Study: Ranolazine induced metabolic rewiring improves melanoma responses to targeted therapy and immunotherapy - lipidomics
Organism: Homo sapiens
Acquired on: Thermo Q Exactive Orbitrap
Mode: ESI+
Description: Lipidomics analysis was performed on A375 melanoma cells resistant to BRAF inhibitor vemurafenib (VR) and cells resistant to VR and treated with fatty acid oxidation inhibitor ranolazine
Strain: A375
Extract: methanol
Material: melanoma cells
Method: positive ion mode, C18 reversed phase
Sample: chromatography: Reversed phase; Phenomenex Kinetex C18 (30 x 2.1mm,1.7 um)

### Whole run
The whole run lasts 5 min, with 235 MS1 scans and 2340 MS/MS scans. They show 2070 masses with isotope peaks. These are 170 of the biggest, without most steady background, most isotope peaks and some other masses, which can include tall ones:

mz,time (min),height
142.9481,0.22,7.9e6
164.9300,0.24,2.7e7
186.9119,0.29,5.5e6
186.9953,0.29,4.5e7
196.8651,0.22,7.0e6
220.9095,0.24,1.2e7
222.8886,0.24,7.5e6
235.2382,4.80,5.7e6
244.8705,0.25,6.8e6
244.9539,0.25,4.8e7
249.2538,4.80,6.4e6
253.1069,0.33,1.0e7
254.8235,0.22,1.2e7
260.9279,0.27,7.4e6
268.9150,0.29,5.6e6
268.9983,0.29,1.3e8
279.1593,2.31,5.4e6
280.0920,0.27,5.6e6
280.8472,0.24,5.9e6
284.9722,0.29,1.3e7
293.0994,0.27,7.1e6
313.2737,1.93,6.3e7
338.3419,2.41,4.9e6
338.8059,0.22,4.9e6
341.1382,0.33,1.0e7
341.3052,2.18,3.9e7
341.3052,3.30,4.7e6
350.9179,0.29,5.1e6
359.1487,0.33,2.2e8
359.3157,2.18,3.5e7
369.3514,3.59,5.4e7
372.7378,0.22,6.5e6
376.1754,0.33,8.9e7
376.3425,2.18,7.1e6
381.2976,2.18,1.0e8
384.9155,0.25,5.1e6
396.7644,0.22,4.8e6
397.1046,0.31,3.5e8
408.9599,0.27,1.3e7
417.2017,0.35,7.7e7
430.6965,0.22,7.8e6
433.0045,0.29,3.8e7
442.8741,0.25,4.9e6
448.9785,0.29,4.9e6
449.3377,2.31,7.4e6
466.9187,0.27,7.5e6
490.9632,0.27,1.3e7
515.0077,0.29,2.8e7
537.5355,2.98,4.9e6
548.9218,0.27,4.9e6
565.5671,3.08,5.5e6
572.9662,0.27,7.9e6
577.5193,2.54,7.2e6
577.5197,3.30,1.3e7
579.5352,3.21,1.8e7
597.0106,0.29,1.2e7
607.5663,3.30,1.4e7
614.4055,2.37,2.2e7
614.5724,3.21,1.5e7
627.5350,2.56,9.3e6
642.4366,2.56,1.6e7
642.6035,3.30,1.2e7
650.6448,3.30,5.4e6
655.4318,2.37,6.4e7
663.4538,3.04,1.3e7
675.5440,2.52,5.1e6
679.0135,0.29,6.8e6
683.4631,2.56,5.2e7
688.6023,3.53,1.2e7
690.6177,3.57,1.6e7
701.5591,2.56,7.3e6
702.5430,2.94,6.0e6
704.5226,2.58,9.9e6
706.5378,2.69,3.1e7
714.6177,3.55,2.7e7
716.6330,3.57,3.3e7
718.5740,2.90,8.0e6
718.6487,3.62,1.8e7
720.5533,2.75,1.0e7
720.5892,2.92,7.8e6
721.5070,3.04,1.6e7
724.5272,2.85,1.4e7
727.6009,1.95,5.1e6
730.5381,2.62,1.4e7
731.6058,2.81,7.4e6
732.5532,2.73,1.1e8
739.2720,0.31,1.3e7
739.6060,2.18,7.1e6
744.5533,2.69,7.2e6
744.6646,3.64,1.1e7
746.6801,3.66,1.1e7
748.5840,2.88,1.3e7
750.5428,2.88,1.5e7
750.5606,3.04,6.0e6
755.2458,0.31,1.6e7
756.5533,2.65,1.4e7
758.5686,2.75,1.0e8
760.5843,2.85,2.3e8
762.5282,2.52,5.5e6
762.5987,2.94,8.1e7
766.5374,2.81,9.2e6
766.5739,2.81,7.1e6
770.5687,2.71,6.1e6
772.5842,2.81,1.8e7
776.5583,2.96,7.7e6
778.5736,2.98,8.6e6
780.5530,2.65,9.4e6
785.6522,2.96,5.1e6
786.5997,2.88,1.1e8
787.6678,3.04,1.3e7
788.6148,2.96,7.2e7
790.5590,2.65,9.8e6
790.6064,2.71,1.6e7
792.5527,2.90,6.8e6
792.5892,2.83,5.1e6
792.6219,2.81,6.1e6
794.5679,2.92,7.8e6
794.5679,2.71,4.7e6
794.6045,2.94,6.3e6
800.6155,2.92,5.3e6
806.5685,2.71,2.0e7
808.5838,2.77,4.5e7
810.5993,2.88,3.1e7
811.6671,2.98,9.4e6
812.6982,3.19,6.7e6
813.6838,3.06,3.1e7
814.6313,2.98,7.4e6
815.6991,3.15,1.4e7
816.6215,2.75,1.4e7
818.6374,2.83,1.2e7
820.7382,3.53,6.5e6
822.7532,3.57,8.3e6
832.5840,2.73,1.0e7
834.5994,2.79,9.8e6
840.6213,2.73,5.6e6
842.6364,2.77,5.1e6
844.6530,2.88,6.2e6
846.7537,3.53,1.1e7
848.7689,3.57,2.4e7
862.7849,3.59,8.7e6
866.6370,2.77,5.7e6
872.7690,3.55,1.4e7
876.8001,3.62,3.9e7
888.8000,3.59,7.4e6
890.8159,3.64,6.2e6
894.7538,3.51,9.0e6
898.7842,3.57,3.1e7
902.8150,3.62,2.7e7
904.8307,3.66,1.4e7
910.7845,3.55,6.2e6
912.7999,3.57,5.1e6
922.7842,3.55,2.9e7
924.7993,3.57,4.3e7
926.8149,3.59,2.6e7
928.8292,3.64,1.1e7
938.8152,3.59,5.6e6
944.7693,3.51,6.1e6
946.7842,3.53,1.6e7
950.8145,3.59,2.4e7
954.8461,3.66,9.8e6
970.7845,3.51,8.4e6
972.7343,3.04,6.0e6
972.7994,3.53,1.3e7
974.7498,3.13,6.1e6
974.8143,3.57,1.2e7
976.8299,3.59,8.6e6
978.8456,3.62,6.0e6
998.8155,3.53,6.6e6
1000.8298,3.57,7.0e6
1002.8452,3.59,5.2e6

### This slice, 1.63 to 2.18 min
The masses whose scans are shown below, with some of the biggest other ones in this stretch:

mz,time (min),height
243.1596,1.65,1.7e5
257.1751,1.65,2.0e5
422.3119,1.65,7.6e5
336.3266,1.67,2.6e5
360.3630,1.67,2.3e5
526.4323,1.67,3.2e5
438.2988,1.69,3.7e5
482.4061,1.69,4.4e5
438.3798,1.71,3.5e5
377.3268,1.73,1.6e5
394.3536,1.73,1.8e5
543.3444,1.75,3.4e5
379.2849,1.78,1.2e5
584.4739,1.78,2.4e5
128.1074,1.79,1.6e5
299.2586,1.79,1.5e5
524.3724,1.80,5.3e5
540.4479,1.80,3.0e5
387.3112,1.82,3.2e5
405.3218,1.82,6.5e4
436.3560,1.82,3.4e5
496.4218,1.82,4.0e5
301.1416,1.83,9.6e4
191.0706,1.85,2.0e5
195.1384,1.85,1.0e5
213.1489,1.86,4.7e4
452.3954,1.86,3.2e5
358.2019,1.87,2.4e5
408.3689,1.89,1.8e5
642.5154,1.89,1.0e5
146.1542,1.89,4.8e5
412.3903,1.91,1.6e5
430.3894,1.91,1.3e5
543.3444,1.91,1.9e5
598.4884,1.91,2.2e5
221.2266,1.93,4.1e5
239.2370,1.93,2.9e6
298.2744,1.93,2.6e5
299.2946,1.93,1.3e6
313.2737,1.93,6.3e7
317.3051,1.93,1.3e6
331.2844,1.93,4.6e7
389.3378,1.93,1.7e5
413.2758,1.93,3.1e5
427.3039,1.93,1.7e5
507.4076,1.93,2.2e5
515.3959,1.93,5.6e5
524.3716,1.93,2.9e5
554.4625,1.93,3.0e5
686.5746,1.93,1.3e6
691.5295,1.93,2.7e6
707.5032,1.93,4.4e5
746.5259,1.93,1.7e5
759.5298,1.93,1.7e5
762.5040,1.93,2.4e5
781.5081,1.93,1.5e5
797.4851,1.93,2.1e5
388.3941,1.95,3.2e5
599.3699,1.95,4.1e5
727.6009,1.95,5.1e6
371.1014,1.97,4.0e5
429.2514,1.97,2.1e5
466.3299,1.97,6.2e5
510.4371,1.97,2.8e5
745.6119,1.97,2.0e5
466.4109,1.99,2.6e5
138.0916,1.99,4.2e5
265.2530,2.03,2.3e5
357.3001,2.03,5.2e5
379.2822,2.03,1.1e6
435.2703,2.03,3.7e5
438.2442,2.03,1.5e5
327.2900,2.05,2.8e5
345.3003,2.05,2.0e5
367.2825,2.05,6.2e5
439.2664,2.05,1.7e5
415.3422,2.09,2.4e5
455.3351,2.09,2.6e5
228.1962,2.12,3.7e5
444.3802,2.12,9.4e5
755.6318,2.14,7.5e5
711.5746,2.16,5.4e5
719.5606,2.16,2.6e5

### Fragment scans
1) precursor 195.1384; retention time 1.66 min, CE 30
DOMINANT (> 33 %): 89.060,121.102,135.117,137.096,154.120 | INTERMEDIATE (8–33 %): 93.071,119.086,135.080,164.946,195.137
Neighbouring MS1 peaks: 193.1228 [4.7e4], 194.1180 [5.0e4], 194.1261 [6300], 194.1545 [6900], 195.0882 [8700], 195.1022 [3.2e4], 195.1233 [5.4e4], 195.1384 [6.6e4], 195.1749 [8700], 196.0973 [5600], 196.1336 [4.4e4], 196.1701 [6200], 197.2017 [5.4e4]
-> Fragments: 137.096 C9H13O+, 135.117 C10H15+, 135.080 C9H11O+, 121.102 C9H13+, 119.086 C9H11+, 93.071 C7H9+. Likely formula C12H18O2 ([M+H]+, ion C12H19O2+). Confidence 0.93.
Structure candidates for C12H18O2 [M+H]+, most likely first: C=C(C)C1CC=C(C)C(OC(C)=O)C1, p=0.10; not listed, p=0.90

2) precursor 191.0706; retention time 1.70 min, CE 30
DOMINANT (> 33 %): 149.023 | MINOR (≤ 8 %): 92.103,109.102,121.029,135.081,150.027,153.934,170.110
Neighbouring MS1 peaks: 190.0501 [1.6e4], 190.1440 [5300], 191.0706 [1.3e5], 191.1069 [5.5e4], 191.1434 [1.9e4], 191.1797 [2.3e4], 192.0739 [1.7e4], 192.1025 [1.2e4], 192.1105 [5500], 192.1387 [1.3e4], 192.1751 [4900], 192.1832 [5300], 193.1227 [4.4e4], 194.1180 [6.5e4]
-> Ion formula C11H11O3+; adduct and structure open. Confidence 0.96.

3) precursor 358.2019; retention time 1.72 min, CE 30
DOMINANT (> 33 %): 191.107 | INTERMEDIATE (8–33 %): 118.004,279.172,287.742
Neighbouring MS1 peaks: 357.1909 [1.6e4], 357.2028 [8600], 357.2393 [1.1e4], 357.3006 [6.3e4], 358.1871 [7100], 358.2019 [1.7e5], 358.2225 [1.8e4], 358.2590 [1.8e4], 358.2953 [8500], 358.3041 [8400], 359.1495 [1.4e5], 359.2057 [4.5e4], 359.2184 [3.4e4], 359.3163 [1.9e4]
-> Ion formula C21H28NO4+; adduct and structure open. Confidence 0.92.

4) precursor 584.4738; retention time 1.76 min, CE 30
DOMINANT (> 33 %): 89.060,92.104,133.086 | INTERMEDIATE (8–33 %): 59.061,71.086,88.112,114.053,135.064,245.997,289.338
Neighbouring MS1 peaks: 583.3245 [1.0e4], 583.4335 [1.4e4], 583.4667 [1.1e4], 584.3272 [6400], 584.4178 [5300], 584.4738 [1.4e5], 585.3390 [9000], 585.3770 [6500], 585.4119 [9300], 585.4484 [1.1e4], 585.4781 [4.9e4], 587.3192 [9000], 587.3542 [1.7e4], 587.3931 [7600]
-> Fragment formulas: 133.086 C6H13O3+, 89.060 C4H9O2+, 71.086 C5H11+. Best ion formula, uncertain: C30H66NO9+. Confidence 0.74.

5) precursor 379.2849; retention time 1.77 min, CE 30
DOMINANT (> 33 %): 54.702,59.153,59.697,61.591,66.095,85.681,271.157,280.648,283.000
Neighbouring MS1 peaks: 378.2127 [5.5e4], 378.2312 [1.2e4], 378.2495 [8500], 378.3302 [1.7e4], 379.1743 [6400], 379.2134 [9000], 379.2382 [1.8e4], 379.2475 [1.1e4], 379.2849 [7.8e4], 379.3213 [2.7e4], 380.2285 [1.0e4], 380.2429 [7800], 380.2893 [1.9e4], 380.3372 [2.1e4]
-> Best ion formula, uncertain: C23H39O4+. Much of the strong signal is not assigned to this ion.

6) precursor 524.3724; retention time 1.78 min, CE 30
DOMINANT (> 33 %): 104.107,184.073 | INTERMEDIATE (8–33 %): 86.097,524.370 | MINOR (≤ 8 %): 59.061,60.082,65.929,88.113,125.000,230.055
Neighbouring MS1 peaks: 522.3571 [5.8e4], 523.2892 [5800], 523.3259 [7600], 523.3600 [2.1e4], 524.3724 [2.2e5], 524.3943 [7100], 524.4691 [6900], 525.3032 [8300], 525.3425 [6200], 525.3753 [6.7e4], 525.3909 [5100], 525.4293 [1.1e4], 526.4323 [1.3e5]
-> Assigned ions: 184.073 C5H15NO4P+, 104.107 C5H14NO+, 86.097 C5H12N+. LPC 18:0, C26H54NO7P, [M+H]+; lysophosphatidylcholine by its class-specific fragments.

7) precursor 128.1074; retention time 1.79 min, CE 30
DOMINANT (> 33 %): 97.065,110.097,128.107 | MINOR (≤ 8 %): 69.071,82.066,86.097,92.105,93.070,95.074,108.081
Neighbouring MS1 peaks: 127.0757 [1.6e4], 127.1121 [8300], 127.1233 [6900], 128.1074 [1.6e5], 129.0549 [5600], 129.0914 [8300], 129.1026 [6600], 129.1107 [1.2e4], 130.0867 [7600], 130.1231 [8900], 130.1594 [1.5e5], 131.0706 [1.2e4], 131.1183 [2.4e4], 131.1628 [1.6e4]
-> Fragments: 110.097 C7H12N+, 97.065 C6H9O+, 93.070 C7H9+, 86.097 C5H12N+, 82.066 C5H8N+, 69.071 C5H9+. Likely formula C7H13NO ([M+H]+, ion C7H14NO+). Confidence 0.91.
Structure candidates for C7H13NO [M+H]+, most likely first: 5-methyliminohexan-2-one, CN=C(C)CCC(C)=O, p=0.21; not listed, p=0.79

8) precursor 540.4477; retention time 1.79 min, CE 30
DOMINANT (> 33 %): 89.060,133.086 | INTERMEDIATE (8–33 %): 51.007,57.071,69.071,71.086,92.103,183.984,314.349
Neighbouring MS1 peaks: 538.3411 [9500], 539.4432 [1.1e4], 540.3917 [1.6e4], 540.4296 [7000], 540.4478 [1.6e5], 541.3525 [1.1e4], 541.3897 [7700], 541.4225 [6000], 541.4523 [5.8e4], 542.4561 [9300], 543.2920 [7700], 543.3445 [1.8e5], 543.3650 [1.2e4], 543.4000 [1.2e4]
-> Fragment formulas: 71.086 C5H11+, 57.071 C4H9+. Likely formula C28H58O8 ([M+NH4]+, ion C28H62NO8+). Confidence 0.85. Class: Organooxygen compounds.
Structure candidates for C28H58O8 [M+NH4]+, most likely first: CCCCCCCCCCCCCCOCCOCCOCCOCCOCCOCCOCCO, p=0.49; not listed, p=0.51

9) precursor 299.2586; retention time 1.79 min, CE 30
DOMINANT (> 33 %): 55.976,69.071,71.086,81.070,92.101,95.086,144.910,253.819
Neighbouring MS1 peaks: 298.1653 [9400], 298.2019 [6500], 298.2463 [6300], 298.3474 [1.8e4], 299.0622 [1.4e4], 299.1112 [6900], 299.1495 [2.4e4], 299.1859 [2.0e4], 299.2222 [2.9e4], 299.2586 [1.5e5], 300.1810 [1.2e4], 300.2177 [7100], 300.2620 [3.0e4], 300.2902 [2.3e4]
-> Fragment formulas: 95.086 C7H11+, 71.086 C5H11+. [M+H]+ of C18H34O3; best candidate, uncertain: FA 18:1+1O, CCCCCCCCC1OC1CCCCCCCC(=O)O. Confidence 0.53.
Structure candidates, most likely first: FA 18:1+1O, CCCCCCCCC1OC1CCCCCCCC(=O)O as [M+H]+, p=0.53; methyl 2-tetradecyloxirane-2-carboxylate, CCCCCCCCCCCCCCC1(C(=O)OC)CO1 as [M+H]+, p=0.09; 9,10-Dihydroxystearic acid, CCCCCCCCC(O)C(O)CCCCCCCC(=O)O as [M+H-H2O]+, p=0.05; not listed, p=0.33

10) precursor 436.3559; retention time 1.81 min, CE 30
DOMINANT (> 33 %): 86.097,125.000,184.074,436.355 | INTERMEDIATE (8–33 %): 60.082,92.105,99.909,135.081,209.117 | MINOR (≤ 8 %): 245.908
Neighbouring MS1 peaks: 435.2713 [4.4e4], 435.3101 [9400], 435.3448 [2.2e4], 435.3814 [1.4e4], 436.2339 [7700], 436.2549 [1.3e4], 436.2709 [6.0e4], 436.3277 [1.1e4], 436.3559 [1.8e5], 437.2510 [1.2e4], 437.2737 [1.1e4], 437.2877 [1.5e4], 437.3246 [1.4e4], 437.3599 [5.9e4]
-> Assigned ions: 184.074 C5H15NO4P+, 135.081 C9H11O+, 125.000 C2H6O4P+, 86.097 C5H12N+, 60.082 C3H10N+. Tentatively 2-[hydroxy(octadecoxy)phosphoryl]oxyethyl-trimethylazanium, CCCCCCCCCCCCCCCCCCOP(=O)([O-])OCC[N+](C)(C)C or a related isomer (C23H50NO4P, [M+H]+). Confidence 0.56. Class: Organonitrogen compounds.

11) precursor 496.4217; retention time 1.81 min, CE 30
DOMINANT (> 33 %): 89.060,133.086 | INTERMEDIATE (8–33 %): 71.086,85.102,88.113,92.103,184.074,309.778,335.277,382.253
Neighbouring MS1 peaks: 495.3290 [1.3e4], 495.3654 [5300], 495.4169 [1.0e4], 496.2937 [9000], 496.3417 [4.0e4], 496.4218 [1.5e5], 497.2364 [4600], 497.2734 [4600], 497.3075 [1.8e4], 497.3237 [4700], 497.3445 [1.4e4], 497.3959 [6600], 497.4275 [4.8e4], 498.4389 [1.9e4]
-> Assigned ions: 85.102 C6H13+, 71.086 C5H11+. Tentatively 3,6,9,12,15,18-Hexaoxadotriacontan-1-ol, CCCCCCCCCCCCCCOCCOCCOCCOCCOCCOCCO or a related isomer (C26H54O7, [M+NH4]+). Confidence 0.58.

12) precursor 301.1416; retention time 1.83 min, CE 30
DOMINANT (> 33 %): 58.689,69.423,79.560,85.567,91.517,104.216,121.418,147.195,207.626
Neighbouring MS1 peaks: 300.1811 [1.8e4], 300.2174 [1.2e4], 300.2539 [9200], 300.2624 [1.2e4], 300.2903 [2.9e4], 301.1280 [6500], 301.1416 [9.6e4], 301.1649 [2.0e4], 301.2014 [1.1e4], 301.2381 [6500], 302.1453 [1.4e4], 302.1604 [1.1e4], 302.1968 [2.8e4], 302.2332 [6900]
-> Ion formula C16H22NaO4+; adduct and structure open. This ion alone may not settle the call. Much of the strong signal is not assigned to this ion.

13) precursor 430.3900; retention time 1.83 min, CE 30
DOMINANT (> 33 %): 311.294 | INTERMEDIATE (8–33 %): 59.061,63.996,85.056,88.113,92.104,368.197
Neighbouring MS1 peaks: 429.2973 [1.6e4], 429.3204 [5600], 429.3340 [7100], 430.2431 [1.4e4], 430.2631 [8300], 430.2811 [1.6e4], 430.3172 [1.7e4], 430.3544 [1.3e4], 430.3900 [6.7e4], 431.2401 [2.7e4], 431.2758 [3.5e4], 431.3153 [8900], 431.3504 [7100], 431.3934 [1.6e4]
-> Best ion formula, uncertain: C25H52NO4+. A better scan would help confirm this. The spectrum may be mixed.

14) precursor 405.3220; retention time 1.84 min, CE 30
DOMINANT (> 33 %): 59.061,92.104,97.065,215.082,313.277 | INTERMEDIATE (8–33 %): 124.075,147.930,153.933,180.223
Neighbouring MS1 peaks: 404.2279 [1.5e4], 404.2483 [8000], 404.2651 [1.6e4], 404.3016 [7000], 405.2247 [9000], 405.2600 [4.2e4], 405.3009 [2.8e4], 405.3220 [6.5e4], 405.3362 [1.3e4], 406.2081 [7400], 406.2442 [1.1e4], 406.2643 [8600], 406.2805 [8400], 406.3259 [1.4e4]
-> Fragments with one fitting formula: 59.061 C2H7N2+. Ranked ion formulas (unconfirmed): C23H41N4O2+ 0.32. The spectrum may be mixed.

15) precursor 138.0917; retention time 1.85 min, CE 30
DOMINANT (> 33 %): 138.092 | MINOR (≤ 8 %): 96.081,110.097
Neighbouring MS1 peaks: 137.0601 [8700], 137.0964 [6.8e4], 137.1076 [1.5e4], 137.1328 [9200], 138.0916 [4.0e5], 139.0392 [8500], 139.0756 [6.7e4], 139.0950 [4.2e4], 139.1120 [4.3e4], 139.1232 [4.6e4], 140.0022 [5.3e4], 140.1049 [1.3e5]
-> Peaks explained: 110.097 C7H12N+, 96.081 C6H10N+. Ion formula C8H12NO+; adduct and structure open. Confidence 0.92.

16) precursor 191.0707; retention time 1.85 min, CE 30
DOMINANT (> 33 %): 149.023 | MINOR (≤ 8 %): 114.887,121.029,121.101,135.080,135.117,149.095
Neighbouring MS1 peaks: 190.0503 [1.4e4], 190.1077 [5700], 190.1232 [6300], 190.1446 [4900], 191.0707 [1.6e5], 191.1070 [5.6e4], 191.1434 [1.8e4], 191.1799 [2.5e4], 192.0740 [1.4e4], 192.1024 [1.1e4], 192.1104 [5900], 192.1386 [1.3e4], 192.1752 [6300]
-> Ion formula C11H11O3+; adduct and structure open. Confidence 0.99.
Structure candidates for C11H12O4 [M+H-H2O]+, most likely first: 2-propoxycarbonylbenzoic acid, CCCOC(=O)c1ccccc1C(=O)O, p=0.40; not listed, p=0.60

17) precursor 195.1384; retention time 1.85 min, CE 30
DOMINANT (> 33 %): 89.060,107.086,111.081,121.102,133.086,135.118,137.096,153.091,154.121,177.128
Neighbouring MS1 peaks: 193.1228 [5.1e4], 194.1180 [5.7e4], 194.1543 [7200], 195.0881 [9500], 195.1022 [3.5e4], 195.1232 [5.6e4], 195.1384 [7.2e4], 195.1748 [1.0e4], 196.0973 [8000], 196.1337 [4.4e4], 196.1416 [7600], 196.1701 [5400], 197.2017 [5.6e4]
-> Assigned product ions: 177.128 C12H17O+, 153.091 C9H13O2+, 137.096 C9H13O+, 121.102 C9H13+, 111.081 C7H11O+, 107.086 C8H11+. Likely formula C12H18O2 ([M+H]+, ion C12H19O2+). Confidence 0.93.
Structure candidates for C12H18O2 [M+H]+, most likely first: C=C(C)C1CC=C(C)C(OC(C)=O)C1, p=0.10; not listed, p=0.90

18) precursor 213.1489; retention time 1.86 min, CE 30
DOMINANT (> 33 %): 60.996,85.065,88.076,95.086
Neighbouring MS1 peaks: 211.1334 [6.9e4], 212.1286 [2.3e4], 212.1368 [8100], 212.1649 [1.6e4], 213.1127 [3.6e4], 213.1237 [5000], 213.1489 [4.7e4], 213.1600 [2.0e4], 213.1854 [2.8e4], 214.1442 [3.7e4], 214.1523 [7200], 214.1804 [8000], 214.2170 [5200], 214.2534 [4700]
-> Assigned ions: 95.086 C7H11+, 85.065 C5H9O+. Best ion formula, uncertain: C12H21O3+. Confidence 0.83. The spectrum may be mixed.
Structure candidates for C12H20O3 [M+H]+, most likely first: methyl 3,3-dimethyl-2-(3-oxobutyl)cyclobutane-1-carboxylate, COC(=O)C1CC(C)(C)C1CCC(C)=O, p=0.08; CC(=O)OC1CC2(C)CCC1C(C)(C)O2, p=0.03; not listed, p=0.89

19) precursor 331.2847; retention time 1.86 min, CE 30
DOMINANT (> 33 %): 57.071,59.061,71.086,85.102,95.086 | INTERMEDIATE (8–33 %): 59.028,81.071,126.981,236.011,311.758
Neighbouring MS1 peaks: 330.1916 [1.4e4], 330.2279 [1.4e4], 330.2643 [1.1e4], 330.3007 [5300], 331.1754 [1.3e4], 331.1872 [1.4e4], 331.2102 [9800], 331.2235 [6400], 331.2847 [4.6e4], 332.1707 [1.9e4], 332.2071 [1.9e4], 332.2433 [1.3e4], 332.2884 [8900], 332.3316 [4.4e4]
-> Assigned product ions: 95.086 C7H11+, 85.102 C6H13+, 81.071 C6H9+, 71.086 C5H11+, 57.071 C4H9+. Ion formula C19H39O4+; adduct and structure open. Confidence 1.00.

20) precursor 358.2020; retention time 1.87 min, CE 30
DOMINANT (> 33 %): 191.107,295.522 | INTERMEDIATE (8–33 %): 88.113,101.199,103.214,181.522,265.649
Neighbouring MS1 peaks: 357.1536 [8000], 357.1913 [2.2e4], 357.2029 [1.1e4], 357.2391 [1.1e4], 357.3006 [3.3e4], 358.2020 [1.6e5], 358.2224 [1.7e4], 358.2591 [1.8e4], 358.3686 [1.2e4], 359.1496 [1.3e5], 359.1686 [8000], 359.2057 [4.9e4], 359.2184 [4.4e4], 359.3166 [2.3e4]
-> Best ion formula, uncertain: C21H28NO4+. A better scan would help confirm this.

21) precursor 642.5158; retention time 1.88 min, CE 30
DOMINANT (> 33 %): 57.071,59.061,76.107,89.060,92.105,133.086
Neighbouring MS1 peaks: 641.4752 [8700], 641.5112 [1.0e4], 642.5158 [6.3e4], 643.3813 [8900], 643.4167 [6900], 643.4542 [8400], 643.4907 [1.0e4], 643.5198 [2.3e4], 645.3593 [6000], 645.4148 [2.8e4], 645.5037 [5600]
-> Assigned product ions: 133.086 C6H13O3+, 89.060 C4H9O2+, 57.071 C4H9+. Best ion formula, uncertain: C33H72NO10+. Confidence 0.63.
Structure candidates for C33H68O10 [M+NH4]+, most likely first: CCCCCCCCCCCCCCCOCCOCCOCCOCCOCCOCCOCCOCCOCCO, p=0.13; CCCCCCCCOCCOCCOCCOCCOCCOCCOCCOCCOCCOCCCCCCC, p=0.04; CCCCCCCCCCCCCCCCOCC(CO)(COCCOCCOCCO)COCCOCCOCCO, p=0.04; not listed, p=0.79

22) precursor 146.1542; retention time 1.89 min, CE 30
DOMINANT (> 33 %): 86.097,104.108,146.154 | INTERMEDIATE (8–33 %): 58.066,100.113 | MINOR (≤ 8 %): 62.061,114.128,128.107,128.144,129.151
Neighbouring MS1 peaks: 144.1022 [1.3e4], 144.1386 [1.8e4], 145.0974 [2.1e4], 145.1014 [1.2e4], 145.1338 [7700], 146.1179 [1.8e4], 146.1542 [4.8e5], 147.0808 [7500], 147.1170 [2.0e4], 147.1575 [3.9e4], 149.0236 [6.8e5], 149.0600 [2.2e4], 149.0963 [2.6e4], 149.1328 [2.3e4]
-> Fragment formulas: 104.108 C5H14NO+, 100.113 C6H14N+, 86.097 C5H12N+, 58.066 C3H8N+. Likely formula C8H19NO ([M+H]+, ion C8H20NO+). Confidence 0.90.
Structure candidates for C8H19NO [M+H]+, most likely first: N-ethyl-N-propylpropan-1-amine oxide, CCC[N+]([O-])(CC)CCC, p=0.31; CCCC[N+](C)([O-])CCC (in silico), p=0.06; not listed, p=0.63

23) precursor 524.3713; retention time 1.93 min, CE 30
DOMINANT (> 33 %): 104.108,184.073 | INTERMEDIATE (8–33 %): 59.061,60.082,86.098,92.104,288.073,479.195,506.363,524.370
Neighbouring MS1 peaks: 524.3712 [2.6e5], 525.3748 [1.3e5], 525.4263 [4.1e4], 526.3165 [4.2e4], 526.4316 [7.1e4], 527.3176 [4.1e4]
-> [M+H]+ of LPC 18:0, C26H54NO7P (rule-based lipid annotation). Branching and the place of the chain on the backbone are not determined.

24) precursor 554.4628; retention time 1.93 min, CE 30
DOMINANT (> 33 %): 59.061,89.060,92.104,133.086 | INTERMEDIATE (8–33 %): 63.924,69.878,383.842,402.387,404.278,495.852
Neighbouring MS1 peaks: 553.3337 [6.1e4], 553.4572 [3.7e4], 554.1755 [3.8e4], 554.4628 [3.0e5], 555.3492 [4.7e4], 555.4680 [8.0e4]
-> Best ion formula, uncertain: C29H64NO8+. Much of the strong signal is not assigned to this ion.

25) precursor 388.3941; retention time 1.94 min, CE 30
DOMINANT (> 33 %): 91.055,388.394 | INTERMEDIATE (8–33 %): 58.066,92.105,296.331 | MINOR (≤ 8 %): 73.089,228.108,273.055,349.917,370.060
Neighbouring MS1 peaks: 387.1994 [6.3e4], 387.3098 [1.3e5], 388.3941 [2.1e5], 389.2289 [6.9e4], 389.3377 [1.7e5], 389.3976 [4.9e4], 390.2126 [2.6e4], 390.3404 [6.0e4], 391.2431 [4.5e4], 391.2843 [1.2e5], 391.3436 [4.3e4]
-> Assigned ions: 91.055 C7H7+, 58.066 C3H8N+. N-Benzyldimethylstearyl ammonium, CCCCCCCCCCCCCCCCCC[N+](C)(C)Cc1ccccc1 or a close isomer (C27H50N, [M]+).

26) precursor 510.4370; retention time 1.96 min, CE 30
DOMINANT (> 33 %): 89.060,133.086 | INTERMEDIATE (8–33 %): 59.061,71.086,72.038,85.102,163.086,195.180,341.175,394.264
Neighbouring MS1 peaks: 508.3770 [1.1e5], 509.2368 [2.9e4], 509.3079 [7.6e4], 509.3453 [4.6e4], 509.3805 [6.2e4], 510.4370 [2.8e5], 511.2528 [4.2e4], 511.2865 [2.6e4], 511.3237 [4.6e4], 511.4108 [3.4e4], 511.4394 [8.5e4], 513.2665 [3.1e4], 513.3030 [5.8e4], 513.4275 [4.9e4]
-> Best ion formula, uncertain: C27H60NO7+. The call may need more than this one scan. Confidence 0.83.
Structure candidates for C27H56O7 [M+NH4]+, most likely first: CCCCCCCCCCCCCCCOCCOCCOCCOCCOCCOCCO, p=0.37; not listed, p=0.63

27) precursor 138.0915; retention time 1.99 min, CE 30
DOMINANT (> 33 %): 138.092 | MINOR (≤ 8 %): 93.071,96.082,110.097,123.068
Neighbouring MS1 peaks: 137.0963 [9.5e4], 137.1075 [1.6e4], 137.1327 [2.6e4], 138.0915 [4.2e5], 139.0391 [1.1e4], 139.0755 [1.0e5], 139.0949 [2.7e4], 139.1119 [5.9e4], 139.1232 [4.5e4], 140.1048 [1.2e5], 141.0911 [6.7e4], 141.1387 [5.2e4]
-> Fragment formulas: 96.082 C6H10N+, 93.071 C7H9+. Ion formula C8H12NO+; adduct and structure open. Confidence 0.98.
Structure candidates for C8H11NO [M+H]+, most likely first: 1,3,3a,4,5,6-hexahydroindol-2-one, O=C1CC2CCCC=C2N1, p=0.10; 4-methyl-2,3,6,6a-tetrahydro-1H-cyclopenta[c]pyrrol-5-one, CC1=C2CNCC2CC1=O, p=0.04; not listed, p=0.86

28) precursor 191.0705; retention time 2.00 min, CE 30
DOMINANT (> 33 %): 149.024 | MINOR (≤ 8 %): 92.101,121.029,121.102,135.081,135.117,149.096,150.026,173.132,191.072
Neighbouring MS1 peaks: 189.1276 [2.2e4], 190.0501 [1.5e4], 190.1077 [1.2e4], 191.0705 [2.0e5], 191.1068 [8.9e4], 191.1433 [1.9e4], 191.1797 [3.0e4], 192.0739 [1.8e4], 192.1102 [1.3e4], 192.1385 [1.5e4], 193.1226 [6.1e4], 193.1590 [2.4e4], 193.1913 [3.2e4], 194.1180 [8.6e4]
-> Ion formula C11H11O3+; adduct and structure open. Confidence 0.96.
Structure candidates for C11H12O4 [M+H-H2O]+, most likely first: 2-propoxycarbonylbenzoic acid, CCCOC(=O)c1ccccc1C(=O)O, p=0.19; not listed, p=0.81

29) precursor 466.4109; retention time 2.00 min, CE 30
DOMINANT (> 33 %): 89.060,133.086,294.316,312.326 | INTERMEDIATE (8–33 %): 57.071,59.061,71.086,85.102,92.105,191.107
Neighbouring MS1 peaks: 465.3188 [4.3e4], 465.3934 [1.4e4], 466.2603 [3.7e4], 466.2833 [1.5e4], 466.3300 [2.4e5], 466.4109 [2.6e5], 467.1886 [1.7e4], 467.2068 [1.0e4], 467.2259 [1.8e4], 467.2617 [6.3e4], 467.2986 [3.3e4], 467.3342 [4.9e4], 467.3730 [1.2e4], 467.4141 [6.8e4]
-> Best ion formula, uncertain: C25H56NO6+. The call may need more than this one scan. The spectrum may be mixed.

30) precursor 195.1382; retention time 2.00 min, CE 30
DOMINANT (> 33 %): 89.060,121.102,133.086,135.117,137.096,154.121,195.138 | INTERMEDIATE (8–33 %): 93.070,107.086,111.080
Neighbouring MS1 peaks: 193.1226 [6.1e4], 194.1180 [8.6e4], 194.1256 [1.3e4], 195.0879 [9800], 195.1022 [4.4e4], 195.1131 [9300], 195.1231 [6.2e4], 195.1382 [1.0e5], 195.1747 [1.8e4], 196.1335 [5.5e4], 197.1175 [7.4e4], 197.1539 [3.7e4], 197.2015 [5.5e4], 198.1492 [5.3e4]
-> Fragment formulas: 137.096 C9H13O+, 135.117 C10H15+, 121.102 C9H13+, 111.080 C7H11O+. Likely formula C12H18O2 ([M+H]+, ion C12H19O2+). Confidence 0.93.
Structure candidates for C12H18O2 [M+H]+, most likely first: C=C(C)C1CC=C(C)C(OC(C)=O)C1, p=0.10; not listed, p=0.90

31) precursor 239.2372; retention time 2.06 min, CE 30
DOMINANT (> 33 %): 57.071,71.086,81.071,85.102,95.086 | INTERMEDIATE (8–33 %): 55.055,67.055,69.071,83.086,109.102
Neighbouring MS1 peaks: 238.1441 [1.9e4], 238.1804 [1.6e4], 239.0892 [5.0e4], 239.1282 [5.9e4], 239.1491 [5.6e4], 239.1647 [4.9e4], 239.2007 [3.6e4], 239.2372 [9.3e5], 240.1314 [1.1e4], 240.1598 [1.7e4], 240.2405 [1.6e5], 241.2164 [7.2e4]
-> Fragments: 95.086 C7H11+, 85.102 C6H13+, 81.071 C6H9+, 71.086 C5H11+, 67.055 C5H7+, 57.071 C4H9+. Ion formula C16H31O+; adduct and structure open. Confidence 1.00. Class: Fatty Acyls.

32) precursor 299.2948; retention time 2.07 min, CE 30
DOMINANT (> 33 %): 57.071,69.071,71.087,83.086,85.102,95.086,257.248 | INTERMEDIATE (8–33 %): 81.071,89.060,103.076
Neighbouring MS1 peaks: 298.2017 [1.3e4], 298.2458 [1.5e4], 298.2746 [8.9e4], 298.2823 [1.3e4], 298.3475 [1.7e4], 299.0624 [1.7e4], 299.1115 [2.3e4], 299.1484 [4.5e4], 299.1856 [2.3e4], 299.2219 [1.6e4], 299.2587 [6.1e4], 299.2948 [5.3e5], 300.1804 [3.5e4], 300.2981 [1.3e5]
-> Likely formula C19H38O2 ([M+H]+, ion C19H39O2+). Confidence 0.94.

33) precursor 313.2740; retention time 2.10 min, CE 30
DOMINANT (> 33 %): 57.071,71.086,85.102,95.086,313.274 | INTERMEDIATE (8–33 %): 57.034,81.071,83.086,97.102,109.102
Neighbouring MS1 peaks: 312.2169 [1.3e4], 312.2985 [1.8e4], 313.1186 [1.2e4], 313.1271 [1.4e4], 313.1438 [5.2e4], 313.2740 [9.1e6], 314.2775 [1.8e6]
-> Peaks explained: 95.086 C7H11+, 85.102 C6H13+, 71.086 C5H11+, 57.071 C4H9+. Ion formula C19H37O3+; adduct and structure open. Confidence 1.00.

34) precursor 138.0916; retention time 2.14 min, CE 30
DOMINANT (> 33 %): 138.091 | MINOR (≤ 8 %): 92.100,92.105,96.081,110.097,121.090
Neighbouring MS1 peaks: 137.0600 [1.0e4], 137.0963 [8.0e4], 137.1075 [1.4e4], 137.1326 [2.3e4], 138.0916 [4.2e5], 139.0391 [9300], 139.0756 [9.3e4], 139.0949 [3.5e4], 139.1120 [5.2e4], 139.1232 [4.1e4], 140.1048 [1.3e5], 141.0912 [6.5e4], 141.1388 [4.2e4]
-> Ion formula C8H12NO+; adduct and structure open. Confidence 0.95.
Structure candidates for C8H11NO [M+H]+, most likely first: 2-Acetyl-1-ethylpyrrole, CCn1cccc1C(C)=O, p=0.34; 4,5-dimethyl-1,3-dihydroazepin-2-one, CC1=C(C)CC(=O)NC=C1, p=0.08; N-[(Z)-hex-1-en-3-ynyl]acetamide, CCC#CC=CNC(C)=O, p=0.07; 6-prop-2-enyl-3,4-dihydro-1H-pyridin-2-one, C=CCC1=CCCC(=O)N1, p=0.06; not listed, p=0.45

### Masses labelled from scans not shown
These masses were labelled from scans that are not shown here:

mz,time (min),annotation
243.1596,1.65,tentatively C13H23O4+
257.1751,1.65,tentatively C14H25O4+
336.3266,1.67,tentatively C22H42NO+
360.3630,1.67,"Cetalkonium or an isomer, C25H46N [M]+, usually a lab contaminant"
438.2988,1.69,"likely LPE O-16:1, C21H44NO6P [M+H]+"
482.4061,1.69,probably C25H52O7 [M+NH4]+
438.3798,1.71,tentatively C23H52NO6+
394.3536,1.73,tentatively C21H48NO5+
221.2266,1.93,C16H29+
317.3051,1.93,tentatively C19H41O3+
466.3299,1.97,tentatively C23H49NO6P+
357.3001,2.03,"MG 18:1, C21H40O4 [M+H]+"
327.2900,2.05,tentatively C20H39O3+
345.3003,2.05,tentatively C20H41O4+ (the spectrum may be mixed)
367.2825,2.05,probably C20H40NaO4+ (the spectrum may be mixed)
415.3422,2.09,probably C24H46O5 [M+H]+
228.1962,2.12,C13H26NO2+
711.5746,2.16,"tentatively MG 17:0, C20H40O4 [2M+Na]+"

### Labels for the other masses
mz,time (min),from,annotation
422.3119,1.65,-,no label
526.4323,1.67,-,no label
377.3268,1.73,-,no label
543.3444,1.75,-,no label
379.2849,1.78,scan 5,tentatively C23H39O4+ (the spectrum may be mixed)
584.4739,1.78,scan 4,tentatively C30H66NO9+
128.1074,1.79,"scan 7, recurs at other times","probably C7H13NO [M+H]+ (perhaps background, or a peak's tail)"
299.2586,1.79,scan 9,"tentatively FA 18:1+1O, C18H34O3 [M+H]+"
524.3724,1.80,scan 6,"LPC 18:0, C26H54NO7P [M+H]+"
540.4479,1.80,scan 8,probably C28H58O8 [M+NH4]+
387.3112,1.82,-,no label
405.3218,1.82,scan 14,no label
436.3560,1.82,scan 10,"tentatively 2-[hydroxy(octadecoxy)phosphoryl]oxyethyl-trimethylazanium or an isomer, C23H50NO4P [M+H]+, usually a lab contaminant"
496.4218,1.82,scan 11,"tentatively 3,6,9,12,15,18-Hexaoxadotriacontan-1-ol or an isomer, C26H54O7 [M+NH4]+, usually a lab contaminant"
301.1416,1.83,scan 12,probably C16H22NaO4+ (the spectrum may be mixed)
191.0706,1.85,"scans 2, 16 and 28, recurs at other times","C11H11O3+ (perhaps background, or a peak's tail)"
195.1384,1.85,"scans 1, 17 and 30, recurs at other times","probably C12H18O2 [M+H]+ (perhaps background, or a peak's tail)"
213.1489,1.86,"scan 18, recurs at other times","tentatively C12H21O3+ (the spectrum may be mixed) (perhaps background, or a peak's tail)"
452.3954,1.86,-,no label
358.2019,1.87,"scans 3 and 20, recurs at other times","C21H28NO4+ (perhaps background, or a peak's tail)"
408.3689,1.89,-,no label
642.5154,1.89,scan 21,tentatively C33H72NO10+
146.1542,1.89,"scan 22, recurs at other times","probably C8H19NO [M+H]+ (perhaps background, or a peak's tail)"
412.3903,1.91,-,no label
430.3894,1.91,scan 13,tentatively C25H52NO4+ (the spectrum may be mixed)
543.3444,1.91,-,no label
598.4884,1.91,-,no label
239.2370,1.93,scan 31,C16H31O+
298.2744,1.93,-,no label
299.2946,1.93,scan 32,probably C19H38O2 [M+H]+
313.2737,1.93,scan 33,C19H37O3+
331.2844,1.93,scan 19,C19H39O4+
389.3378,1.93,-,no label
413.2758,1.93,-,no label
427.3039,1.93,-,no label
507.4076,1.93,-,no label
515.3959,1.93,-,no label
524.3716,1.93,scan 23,"LPC 18:0, C26H54NO7P [M+H]+"
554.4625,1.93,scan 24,tentatively C29H64NO8+ (the spectrum may be mixed)
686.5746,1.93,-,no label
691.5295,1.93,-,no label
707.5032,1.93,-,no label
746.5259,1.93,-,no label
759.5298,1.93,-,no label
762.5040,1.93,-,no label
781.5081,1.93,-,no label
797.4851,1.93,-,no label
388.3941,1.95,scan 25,"likely N-Benzyldimethylstearyl ammonium or an isomer, C27H50N [M]+, usually a lab contaminant"
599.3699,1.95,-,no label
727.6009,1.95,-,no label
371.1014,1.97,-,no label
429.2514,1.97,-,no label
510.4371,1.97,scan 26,tentatively C27H60NO7+
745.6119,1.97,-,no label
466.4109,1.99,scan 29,tentatively C25H56NO6+ (the spectrum may be mixed)
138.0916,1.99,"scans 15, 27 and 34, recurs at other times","C8H12NO+ (perhaps background, or a peak's tail)"
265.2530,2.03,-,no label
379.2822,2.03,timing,probably [M+Na]+ of the molecule that gives 357.3001 (MG 18:1)
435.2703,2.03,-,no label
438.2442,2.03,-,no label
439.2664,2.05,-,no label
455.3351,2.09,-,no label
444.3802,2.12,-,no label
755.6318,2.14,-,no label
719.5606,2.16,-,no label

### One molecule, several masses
- At 2.03 min, 2 masses probably come from one molecule, MG 18:1 (C21H40O4): 357.3001 [M+H]+ and 379.2822 [M+Na]+.